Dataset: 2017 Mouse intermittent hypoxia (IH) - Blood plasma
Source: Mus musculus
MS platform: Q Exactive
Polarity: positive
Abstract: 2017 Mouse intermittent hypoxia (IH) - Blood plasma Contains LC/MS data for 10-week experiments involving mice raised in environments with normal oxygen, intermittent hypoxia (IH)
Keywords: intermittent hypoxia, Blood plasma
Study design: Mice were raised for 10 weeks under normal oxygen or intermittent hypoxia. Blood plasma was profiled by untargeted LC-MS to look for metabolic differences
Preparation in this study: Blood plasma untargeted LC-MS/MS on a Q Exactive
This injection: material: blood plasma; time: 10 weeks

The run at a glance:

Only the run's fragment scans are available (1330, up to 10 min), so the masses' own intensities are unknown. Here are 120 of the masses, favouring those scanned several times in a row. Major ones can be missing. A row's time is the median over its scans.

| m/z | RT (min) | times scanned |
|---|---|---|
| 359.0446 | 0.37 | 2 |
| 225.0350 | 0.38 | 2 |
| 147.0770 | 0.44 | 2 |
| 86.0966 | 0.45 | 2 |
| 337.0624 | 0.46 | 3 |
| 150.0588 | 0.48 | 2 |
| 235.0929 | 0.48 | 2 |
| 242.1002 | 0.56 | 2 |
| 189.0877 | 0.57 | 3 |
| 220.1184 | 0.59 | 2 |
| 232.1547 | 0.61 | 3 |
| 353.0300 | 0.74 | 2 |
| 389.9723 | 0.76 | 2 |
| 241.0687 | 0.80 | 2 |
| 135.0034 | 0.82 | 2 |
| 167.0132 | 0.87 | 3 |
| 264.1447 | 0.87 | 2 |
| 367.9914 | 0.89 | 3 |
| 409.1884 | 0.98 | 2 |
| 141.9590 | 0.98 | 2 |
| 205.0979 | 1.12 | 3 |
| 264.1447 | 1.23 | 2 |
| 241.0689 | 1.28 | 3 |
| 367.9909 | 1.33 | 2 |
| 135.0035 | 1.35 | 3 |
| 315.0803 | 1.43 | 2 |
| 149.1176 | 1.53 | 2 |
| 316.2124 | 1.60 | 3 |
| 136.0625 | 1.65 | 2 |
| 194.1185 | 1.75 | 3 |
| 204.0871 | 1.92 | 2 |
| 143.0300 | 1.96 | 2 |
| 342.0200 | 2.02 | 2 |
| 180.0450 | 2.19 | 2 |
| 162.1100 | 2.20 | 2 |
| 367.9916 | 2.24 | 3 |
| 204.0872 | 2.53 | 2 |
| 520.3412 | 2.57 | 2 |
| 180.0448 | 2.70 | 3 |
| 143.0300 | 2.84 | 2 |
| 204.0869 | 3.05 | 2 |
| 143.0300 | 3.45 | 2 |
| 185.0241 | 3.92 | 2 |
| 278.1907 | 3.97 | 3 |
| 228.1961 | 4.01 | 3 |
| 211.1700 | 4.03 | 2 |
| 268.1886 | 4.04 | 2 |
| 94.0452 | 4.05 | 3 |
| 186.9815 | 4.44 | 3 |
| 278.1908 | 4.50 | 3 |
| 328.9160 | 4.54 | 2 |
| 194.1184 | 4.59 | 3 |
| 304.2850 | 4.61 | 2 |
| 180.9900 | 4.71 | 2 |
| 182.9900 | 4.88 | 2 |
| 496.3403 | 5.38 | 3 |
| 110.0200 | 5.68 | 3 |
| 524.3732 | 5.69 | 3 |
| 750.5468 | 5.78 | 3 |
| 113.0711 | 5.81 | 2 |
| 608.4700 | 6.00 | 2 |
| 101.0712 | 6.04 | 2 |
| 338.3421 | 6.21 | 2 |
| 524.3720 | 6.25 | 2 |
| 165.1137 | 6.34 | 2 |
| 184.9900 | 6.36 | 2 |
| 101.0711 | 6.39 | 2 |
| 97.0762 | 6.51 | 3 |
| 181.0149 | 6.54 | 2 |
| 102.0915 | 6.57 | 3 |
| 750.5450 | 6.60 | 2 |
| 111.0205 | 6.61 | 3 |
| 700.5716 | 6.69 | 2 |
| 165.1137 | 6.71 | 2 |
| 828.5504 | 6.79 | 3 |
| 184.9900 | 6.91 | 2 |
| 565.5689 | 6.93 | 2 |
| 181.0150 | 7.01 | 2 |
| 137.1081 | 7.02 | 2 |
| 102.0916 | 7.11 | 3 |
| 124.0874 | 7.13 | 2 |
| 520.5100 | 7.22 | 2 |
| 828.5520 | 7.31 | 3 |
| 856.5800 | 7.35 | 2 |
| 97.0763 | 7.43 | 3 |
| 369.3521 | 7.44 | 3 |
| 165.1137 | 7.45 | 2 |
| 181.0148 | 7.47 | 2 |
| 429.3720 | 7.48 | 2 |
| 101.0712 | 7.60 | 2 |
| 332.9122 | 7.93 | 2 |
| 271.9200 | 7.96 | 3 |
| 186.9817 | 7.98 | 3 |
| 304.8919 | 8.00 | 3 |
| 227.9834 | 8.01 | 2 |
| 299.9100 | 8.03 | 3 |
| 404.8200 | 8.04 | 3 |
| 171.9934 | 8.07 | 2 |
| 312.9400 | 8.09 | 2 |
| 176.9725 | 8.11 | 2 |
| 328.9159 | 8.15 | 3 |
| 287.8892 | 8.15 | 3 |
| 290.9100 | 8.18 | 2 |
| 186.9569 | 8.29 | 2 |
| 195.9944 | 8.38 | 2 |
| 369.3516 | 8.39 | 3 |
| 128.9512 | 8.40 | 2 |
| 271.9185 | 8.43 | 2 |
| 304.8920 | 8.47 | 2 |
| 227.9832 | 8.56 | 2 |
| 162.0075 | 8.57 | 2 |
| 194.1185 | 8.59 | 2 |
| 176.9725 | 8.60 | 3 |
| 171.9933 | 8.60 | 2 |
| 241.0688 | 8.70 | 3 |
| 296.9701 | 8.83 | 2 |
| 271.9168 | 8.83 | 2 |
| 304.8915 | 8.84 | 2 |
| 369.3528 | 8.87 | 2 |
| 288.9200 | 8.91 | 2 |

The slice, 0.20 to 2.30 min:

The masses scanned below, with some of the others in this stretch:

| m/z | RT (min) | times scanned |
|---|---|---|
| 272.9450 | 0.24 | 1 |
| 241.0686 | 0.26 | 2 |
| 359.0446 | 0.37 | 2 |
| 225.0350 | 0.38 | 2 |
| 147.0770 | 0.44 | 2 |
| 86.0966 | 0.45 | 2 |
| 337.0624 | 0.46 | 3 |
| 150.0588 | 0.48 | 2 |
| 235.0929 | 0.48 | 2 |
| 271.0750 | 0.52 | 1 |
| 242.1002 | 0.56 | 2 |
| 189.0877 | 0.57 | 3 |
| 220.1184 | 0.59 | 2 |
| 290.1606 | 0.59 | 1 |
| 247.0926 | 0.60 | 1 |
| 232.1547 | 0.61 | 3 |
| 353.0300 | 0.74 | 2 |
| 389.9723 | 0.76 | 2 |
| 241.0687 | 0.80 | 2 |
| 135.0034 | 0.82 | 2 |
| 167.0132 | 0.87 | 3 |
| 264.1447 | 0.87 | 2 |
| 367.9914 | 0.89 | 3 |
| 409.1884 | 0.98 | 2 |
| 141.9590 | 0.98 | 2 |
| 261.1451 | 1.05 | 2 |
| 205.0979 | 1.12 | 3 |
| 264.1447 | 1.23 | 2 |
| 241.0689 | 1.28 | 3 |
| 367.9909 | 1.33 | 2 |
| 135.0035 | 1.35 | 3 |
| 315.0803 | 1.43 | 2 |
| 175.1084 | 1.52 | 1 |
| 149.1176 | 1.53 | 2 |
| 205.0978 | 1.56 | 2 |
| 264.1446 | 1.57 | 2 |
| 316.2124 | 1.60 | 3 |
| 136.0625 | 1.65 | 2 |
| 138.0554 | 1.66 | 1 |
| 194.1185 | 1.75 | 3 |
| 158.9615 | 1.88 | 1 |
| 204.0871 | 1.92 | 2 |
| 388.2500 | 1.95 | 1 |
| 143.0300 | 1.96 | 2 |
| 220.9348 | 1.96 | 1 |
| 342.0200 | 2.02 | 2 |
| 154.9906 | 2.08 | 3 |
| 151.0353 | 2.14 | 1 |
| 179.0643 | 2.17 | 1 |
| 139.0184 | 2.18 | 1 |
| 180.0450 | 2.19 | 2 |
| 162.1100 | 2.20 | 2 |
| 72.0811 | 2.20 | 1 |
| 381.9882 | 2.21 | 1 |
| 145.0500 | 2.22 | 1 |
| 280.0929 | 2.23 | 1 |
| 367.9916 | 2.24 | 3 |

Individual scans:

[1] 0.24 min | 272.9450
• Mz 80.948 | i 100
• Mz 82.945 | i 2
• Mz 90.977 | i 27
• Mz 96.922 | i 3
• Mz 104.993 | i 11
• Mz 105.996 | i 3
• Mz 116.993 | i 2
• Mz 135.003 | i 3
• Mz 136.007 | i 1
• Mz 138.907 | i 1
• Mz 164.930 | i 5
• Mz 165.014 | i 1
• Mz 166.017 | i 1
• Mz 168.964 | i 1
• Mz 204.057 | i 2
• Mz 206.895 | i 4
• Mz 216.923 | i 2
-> Likely inorganic or metal-containing ion. Confidence 0.80.

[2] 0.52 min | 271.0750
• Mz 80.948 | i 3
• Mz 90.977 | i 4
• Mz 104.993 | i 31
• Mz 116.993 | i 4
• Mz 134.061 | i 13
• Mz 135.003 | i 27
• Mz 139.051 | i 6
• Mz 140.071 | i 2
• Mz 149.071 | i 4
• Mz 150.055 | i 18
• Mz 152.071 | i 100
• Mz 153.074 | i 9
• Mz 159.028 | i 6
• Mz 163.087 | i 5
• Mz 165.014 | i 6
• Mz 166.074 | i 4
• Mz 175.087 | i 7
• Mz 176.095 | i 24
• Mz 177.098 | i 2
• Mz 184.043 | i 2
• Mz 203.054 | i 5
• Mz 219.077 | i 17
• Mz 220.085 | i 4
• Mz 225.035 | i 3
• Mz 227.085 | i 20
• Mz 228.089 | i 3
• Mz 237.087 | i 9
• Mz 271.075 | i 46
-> Tentatively Cc1ncc(CO)c(C2NC(C(=O)O)CS2)c1O (C11H14N2O4S, [M+H]+). Confidence 0.52.
Peak formulas, by exact mass:
  m/z 116.993 C2HN2O4+
  m/z 134.061 C8H8NO+
  m/z 139.051 C6H7N2O2+
  m/z 149.071 C8H9N2O+
  m/z 150.055 C8H8NO2+
  m/z 152.071 C8H10NO2+
  m/z 163.087 C9H11N2O+
  m/z 175.087 C10H11N2O+
  m/z 176.095 C10H12N2O+•
  m/z 219.077 C11H11N2O3+
  m/z 227.085 C10H15N2O2S+
  m/z 237.087 C11H13N2O4+
  m/z 271.075 precursor
Ranked candidates for C11H14N2O4S [M+H]+:
  Cc1ncc(CO)c(C2NC(C(=O)O)CS2)c1O 0.52
  Cc1ncc(CO)c(C=NC(CS)C(=O)O)c1O (in silico) 0.07
  something else 0.41

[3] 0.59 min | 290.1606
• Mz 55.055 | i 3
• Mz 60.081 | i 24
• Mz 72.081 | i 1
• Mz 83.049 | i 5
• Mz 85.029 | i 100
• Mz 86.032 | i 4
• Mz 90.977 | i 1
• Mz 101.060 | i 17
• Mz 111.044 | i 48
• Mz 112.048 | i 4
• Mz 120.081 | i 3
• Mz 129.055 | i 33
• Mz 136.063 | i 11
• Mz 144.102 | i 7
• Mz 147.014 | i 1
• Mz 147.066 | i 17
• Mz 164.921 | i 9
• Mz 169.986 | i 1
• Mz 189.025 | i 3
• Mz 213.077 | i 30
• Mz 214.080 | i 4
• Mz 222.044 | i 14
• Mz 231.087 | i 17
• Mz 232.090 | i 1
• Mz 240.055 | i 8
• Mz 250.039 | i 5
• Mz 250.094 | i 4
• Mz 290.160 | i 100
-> Fragments are those of a acylcarnitine. Mass fits CAR 6:1;O2, C13H23NO6, as [M+H]+.
Peak formulas, by exact mass:
  m/z 60.081 C3H10N+
  m/z 83.049 C5H7O+
  m/z 85.029 C4H5O2+
  m/z 101.060 C5H9O2+
  m/z 111.044 C6H7O2+
  m/z 129.055 C6H9O3+
  m/z 144.102 C7H14NO2+
  m/z 147.066 C6H11O4+
  m/z 213.077 C10H13O5+
  m/z 231.087 C10H15O6+
  m/z 290.160 precursor

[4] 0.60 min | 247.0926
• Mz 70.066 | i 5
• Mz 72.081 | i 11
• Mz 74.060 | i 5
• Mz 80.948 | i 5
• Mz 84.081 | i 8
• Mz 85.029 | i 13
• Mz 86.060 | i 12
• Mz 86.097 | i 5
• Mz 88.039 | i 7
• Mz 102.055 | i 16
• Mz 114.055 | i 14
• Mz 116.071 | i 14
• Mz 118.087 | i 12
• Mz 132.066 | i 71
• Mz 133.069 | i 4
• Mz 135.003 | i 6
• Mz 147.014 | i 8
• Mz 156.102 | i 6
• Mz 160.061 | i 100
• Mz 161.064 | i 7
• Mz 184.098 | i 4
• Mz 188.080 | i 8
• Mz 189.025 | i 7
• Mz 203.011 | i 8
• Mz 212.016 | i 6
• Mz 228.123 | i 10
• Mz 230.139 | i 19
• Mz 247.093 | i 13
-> Ion formula C9H15N2O6+; adduct and structure open. Confidence 0.98. Likely class: Carboxylic acids and derivatives.
Peak formulas, by exact mass:
  m/z 70.066 C4H8N+
  m/z 72.081 C4H10N+
  m/z 74.060 C3H8NO+
  m/z 84.081 C5H10N+
  m/z 85.029 C4H5O2+
  m/z 86.060 C4H8NO+
  m/z 86.097 C5H12N+
  m/z 88.039 C3H6NO2+
  m/z 102.055 C4H8NO2+
  m/z 114.055 C5H8NO2+
  m/z 116.071 C5H10NO2+
  m/z 118.087 C5H12NO2+
  m/z 132.066 C5H10NO3+
  m/z 135.003 C2H3N2O5+
  m/z 156.102 C8H14NO2+
  m/z 160.061 C6H10NO4+
  m/z 247.093 precursor

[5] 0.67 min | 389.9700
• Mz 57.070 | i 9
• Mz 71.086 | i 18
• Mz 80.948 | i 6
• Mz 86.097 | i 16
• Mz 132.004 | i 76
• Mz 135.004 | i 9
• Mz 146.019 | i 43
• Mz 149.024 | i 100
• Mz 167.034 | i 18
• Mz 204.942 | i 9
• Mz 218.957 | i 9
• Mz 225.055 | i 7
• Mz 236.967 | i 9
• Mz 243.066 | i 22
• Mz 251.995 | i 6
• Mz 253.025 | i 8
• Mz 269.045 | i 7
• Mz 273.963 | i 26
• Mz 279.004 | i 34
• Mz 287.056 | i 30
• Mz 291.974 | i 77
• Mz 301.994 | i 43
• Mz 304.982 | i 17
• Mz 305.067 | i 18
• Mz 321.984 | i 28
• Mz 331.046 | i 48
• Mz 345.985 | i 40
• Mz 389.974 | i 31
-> Fragments with one fitting formula: 86.097 C5H12N+, 71.086 C5H11+, 57.070 C4H9+.

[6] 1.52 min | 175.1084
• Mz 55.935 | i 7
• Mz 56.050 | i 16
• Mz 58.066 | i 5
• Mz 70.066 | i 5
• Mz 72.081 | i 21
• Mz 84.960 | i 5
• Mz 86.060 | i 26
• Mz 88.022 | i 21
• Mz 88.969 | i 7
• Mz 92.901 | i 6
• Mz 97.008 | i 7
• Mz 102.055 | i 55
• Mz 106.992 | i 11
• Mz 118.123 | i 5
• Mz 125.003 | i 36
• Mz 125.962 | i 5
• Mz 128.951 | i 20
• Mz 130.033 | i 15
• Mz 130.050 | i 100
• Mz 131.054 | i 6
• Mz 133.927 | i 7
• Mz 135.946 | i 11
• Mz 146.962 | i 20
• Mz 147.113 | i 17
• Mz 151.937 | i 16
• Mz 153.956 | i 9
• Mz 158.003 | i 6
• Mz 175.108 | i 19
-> Ion C7H15N2O3+, likely [M+H]+ of C7H14N2O3; structure open. Confidence 0.90.
Peak formulas, by exact mass:
  m/z 56.050 C3H6N+
  m/z 58.066 C3H8N+
  m/z 70.066 C4H8N+
  m/z 72.081 C4H10N+
  m/z 86.060 C4H8NO+
  m/z 102.055 C4H8NO2+
  m/z 130.050 C5H8NO3+
  m/z 147.113 C6H15N2O2+
  m/z 175.108 precursor

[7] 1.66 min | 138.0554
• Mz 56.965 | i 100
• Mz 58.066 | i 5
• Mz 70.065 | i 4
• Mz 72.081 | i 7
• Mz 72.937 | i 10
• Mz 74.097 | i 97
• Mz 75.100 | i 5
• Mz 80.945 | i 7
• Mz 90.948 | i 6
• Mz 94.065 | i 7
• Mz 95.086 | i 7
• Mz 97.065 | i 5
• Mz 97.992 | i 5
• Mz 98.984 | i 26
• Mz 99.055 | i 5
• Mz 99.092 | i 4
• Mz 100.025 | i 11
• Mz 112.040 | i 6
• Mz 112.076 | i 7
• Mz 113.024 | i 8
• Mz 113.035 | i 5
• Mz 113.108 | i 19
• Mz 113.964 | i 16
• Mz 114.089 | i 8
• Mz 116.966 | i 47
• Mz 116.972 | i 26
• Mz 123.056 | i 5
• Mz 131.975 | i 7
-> Ion formula probably C7H8NO2+. The call may need more than this one scan. Some main peaks are unassigned, so the spectrum may be mixed.

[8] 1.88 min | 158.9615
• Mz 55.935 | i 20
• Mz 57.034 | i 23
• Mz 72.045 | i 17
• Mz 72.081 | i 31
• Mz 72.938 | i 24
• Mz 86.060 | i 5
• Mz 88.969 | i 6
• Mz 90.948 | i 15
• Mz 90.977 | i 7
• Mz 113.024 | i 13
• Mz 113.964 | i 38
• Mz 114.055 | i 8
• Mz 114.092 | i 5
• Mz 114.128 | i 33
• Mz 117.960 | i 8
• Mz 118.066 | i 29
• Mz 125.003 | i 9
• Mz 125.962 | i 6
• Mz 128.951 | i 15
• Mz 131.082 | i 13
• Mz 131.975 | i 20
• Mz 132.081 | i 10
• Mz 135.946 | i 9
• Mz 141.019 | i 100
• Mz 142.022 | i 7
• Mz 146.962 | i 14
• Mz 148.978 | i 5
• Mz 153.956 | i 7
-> Likely salt cluster ion. This scan alone may not settle the call. Confidence 0.95.

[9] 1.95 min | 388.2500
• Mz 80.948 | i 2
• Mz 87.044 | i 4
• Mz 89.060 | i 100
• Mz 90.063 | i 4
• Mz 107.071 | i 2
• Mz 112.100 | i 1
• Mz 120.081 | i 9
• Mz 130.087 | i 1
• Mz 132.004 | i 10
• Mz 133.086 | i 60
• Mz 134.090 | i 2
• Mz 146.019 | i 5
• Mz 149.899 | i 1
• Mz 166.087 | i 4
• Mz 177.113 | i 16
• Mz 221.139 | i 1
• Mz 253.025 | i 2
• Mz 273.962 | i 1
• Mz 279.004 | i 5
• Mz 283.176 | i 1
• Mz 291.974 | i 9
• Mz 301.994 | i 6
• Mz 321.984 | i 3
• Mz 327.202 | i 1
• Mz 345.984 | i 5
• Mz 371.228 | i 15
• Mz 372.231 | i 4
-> Fragments with one fitting formula: 133.086 C6H13O3+, 120.081 C8H10N+, 89.060 C4H9O2+. Tentative formulas, best first: C20H38NO4S+ 0.25.

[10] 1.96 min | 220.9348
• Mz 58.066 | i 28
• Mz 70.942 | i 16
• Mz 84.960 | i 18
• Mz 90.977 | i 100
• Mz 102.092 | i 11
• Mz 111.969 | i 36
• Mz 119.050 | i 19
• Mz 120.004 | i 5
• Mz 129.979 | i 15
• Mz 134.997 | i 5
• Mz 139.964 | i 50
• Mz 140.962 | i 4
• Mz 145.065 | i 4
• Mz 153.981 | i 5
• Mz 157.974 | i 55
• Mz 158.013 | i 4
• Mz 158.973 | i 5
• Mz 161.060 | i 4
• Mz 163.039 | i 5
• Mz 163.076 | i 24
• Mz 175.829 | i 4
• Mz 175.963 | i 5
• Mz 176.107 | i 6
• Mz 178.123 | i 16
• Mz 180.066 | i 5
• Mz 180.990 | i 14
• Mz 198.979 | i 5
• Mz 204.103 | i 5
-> Likely inorganic or metal-containing ion. Confidence 0.80.

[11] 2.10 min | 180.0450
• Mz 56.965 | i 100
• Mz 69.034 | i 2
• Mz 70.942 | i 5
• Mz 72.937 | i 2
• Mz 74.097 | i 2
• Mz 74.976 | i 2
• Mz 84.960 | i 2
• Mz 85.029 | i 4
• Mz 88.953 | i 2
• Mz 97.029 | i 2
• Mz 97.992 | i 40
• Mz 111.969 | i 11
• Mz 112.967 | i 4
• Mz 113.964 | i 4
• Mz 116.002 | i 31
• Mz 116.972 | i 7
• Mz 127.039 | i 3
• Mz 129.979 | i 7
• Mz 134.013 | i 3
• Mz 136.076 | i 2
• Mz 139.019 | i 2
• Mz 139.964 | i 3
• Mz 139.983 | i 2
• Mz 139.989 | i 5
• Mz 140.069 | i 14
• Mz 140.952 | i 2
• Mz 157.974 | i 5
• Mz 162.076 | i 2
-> Likely calcium adduct ion: CaC6H10N3O+. Confidence 0.52.

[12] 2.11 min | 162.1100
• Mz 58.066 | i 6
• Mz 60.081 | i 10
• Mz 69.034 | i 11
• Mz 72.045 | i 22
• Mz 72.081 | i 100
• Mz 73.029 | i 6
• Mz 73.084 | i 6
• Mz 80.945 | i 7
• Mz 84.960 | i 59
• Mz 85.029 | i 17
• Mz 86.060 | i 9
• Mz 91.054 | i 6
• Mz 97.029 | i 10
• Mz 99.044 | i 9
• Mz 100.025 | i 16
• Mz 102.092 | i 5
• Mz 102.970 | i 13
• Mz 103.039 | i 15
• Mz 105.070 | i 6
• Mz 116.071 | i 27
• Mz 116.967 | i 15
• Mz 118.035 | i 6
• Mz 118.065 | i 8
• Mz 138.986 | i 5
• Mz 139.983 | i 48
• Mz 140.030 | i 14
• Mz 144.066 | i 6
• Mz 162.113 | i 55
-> Ion formula probably C7H16NO3+. Confidence 0.85.
Peak formulas, by exact mass:
  m/z 58.066 C3H8N+
  m/z 60.081 C3H10N+
  m/z 69.034 C4H5O+
  m/z 72.045 C3H6NO+
  m/z 72.081 C4H10N+
  m/z 73.029 C3H5O2+
  m/z 85.029 C4H5O2+
  m/z 86.060 C4H8NO+
  m/z 91.054 C7H7+
  m/z 99.044 C5H7O2+
  m/z 102.092 C5H12NO+
  m/z 103.039 C4H7O3+
  m/z 116.071 C5H10NO2+
  m/z 162.113 precursor

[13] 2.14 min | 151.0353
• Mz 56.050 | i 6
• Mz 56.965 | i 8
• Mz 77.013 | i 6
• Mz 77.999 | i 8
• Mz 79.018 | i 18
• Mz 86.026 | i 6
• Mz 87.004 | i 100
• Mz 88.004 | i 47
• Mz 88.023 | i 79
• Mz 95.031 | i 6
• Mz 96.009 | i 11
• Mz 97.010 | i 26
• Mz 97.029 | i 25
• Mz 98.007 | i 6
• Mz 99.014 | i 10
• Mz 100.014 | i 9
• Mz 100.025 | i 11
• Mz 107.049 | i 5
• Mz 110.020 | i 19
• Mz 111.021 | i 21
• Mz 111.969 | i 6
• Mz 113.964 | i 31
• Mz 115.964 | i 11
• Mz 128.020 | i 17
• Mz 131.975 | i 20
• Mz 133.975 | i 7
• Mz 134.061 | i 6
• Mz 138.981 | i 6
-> Likely magnesium adduct ion: MgC5H7N2O2+. Confidence 0.64.

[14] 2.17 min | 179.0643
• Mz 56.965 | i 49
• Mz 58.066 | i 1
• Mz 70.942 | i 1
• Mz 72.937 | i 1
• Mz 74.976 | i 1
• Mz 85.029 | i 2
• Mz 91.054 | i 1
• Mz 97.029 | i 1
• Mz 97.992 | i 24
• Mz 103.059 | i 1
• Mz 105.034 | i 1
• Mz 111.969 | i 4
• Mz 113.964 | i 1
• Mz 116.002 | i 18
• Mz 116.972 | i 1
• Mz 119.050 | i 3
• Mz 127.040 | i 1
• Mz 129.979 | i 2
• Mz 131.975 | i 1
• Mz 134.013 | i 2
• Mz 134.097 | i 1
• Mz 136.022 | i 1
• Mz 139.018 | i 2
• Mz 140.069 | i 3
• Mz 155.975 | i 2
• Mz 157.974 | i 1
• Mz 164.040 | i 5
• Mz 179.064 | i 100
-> Ion formula probably C9H11N2S+. The call may need more than this one scan.

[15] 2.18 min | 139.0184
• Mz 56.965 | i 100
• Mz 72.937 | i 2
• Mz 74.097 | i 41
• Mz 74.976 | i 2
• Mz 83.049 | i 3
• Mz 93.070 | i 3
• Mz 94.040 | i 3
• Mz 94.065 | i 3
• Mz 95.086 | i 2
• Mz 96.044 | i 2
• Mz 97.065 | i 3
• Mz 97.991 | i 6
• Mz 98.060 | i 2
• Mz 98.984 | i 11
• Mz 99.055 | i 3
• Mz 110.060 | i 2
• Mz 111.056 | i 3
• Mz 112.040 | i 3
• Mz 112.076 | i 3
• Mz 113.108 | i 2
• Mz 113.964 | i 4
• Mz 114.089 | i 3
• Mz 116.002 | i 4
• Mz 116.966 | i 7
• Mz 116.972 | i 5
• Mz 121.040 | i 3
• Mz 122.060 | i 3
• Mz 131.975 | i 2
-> Likely inorganic or metal-containing ion. This scan alone may not settle the call. Confidence 0.78.

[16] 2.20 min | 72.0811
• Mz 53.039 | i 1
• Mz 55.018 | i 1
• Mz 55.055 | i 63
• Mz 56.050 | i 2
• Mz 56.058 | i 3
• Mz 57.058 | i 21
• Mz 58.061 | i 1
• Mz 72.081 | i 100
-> Ion C4H10N+, likely [M+H]+ of C4H9N; structure open. Confidence 0.87.
Peak formulas, by exact mass:
  m/z 55.055 C4H7+
  m/z 72.081 precursor

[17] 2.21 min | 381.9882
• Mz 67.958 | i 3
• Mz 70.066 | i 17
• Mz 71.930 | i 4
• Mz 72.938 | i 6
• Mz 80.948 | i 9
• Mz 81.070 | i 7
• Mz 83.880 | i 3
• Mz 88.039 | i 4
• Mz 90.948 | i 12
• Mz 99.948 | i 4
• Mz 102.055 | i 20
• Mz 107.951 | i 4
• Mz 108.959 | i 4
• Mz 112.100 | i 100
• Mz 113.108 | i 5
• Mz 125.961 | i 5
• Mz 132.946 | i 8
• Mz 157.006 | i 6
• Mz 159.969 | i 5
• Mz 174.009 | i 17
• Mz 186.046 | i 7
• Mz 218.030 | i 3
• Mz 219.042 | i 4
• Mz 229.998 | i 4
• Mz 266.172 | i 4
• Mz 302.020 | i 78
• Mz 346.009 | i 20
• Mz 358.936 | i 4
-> Fragments with one fitting formula: 102.055 C4H8NO2+, 81.070 C6H9+, 70.066 C4H8N+.

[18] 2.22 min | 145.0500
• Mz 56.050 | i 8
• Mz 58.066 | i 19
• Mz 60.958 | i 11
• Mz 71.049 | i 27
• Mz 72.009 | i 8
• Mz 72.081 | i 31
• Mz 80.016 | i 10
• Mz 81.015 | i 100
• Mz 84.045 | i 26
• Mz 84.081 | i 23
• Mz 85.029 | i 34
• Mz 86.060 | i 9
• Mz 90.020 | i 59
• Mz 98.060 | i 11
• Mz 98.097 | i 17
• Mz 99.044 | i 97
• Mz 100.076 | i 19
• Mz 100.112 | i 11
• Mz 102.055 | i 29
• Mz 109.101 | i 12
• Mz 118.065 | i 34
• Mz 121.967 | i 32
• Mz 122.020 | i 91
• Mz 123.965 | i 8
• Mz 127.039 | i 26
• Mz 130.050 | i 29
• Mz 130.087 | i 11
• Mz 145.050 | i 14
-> Precursor loses H2O to 127.039, CH2O2 to 99.044, C2H4O2 to 85.029, C2H2O3 to 71.049. Fragments with one fitting formula: 85.029 C4H5O2+, 84.045 C4H6NO+.

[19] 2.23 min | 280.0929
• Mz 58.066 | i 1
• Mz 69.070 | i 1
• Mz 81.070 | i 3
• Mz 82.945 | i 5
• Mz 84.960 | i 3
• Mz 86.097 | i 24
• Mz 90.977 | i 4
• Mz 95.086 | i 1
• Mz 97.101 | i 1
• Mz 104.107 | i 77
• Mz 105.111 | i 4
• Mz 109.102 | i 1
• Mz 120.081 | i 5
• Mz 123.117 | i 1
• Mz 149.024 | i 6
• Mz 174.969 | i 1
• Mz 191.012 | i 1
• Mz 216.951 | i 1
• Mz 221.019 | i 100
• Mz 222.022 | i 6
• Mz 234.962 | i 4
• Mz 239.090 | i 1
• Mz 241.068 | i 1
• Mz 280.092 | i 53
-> [M+Na]+ of C8H20NO6P; probably Glycero-3-phosphocholine, C[N+](C)(C)CCOP(=O)([O-])OCC(O)CO or a near isomer. Confidence 0.78. Likely class: Glycerophospholipids.
Peak formulas, by exact mass:
  m/z 86.097 C5H12N+
  m/z 104.107 C5H14NO+
  m/z 120.081 C8H10N+
  m/z 221.019 C5H11NaO6P+
  m/z 280.092 precursor
Ranked candidates for C8H20NO6P [M+Na]+:
  Glycero-3-phosphocholine, C[N+](C)(C)CCOP(=O)([O-])OCC(O)CO 0.37
  beta-glycerylphosphocholine, C[N+](C)(C)CCOP(=O)([O-])OC(CO)CO 0.05
  something else 0.58

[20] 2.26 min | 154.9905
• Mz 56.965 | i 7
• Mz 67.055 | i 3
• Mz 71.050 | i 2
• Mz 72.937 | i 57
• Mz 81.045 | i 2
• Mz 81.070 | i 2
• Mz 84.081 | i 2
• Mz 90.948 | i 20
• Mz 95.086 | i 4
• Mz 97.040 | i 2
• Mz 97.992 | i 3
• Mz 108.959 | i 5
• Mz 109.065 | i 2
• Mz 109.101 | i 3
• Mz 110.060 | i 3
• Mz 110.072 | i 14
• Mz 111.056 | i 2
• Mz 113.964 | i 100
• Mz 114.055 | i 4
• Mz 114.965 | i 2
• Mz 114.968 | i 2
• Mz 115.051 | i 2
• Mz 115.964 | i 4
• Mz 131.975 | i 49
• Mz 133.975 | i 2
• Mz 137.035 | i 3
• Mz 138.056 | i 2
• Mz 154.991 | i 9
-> Likely inorganic or metal-containing ion. This scan alone may not settle the call. Confidence 0.78.

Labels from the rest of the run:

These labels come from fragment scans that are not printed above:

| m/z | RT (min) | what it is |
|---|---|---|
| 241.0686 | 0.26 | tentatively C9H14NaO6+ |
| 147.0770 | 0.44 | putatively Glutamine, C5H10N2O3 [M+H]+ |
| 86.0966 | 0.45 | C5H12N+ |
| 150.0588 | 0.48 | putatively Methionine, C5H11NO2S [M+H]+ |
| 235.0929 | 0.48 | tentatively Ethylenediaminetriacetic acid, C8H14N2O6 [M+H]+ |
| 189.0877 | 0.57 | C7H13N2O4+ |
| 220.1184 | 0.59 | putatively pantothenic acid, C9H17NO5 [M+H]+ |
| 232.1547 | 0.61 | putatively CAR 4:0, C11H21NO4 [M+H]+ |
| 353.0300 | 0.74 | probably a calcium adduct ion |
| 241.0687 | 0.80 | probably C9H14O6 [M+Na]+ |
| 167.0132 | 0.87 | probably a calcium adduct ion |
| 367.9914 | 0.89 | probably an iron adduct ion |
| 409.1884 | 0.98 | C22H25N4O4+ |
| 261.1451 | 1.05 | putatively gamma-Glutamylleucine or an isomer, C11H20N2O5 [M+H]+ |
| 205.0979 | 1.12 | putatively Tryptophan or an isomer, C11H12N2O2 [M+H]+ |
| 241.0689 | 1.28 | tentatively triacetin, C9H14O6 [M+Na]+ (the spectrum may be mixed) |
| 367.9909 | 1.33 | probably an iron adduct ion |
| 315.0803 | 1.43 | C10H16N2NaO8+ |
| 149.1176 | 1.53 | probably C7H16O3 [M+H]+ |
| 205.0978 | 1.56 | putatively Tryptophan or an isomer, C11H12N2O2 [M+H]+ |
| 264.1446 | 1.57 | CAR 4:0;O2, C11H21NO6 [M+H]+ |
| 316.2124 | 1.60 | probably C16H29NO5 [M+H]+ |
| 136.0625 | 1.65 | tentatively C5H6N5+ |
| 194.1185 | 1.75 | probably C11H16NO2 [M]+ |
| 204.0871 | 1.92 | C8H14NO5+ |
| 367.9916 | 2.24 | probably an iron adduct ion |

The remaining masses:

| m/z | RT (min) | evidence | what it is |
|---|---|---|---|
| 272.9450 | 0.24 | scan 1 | probably an inorganic or metal-containing ion |
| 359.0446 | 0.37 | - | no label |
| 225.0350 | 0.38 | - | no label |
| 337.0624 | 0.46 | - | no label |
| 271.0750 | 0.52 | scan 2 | tentatively Cc1ncc(CO)c(C2NC(C(=O)O)CS2)c1O, C11H14N2O4S [M+H]+ |
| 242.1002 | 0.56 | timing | probably [M+Na]+ of the molecule that gives 220.1184 (putatively pantothenic acid) |
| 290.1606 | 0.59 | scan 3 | CAR 6:1;O2, C13H23NO6 [M+H]+ |
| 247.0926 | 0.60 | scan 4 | C9H15N2O6+ |
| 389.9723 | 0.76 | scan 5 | no label |
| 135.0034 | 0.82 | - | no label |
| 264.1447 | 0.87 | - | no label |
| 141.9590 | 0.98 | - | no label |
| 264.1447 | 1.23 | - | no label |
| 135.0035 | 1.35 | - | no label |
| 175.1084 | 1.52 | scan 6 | probably C7H14N2O3 [M+H]+ |
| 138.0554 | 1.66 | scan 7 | tentatively C7H8NO2+ (the spectrum may be mixed) |
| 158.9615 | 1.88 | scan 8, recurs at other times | probably a salt cluster ion (perhaps background, or a peak's tail) |
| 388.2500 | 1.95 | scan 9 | no label |
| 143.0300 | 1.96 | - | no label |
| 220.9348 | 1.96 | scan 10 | probably an inorganic or metal-containing ion |
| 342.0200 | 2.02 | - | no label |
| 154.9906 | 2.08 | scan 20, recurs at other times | probably an inorganic or metal-containing ion (perhaps background, or a peak's tail) |
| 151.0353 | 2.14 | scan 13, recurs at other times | probably a magnesium adduct ion (perhaps background, or a peak's tail) |
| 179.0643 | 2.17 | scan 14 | tentatively C9H11N2S+ |
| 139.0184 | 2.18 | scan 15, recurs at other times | probably an inorganic or metal-containing ion (perhaps background, or a peak's tail) |
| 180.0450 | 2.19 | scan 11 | probably a calcium adduct ion |
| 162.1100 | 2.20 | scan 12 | tentatively C7H16NO3+ |
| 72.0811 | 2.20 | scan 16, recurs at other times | probably C4H9N [M+H]+ (perhaps background, or a peak's tail) |
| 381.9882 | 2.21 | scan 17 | no label |
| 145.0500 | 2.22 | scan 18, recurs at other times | no label (perhaps background, or a peak's tail) |
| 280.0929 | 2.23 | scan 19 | likely Glycero-3-phosphocholine or an isomer, C8H20NO6P [M+Na]+ |

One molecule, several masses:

- At 0.59 min, 2 masses probably come from one molecule, putatively pantothenic acid (C9H17NO5): 220.1184 [M+H]+ and 242.1002 [M+Na]+.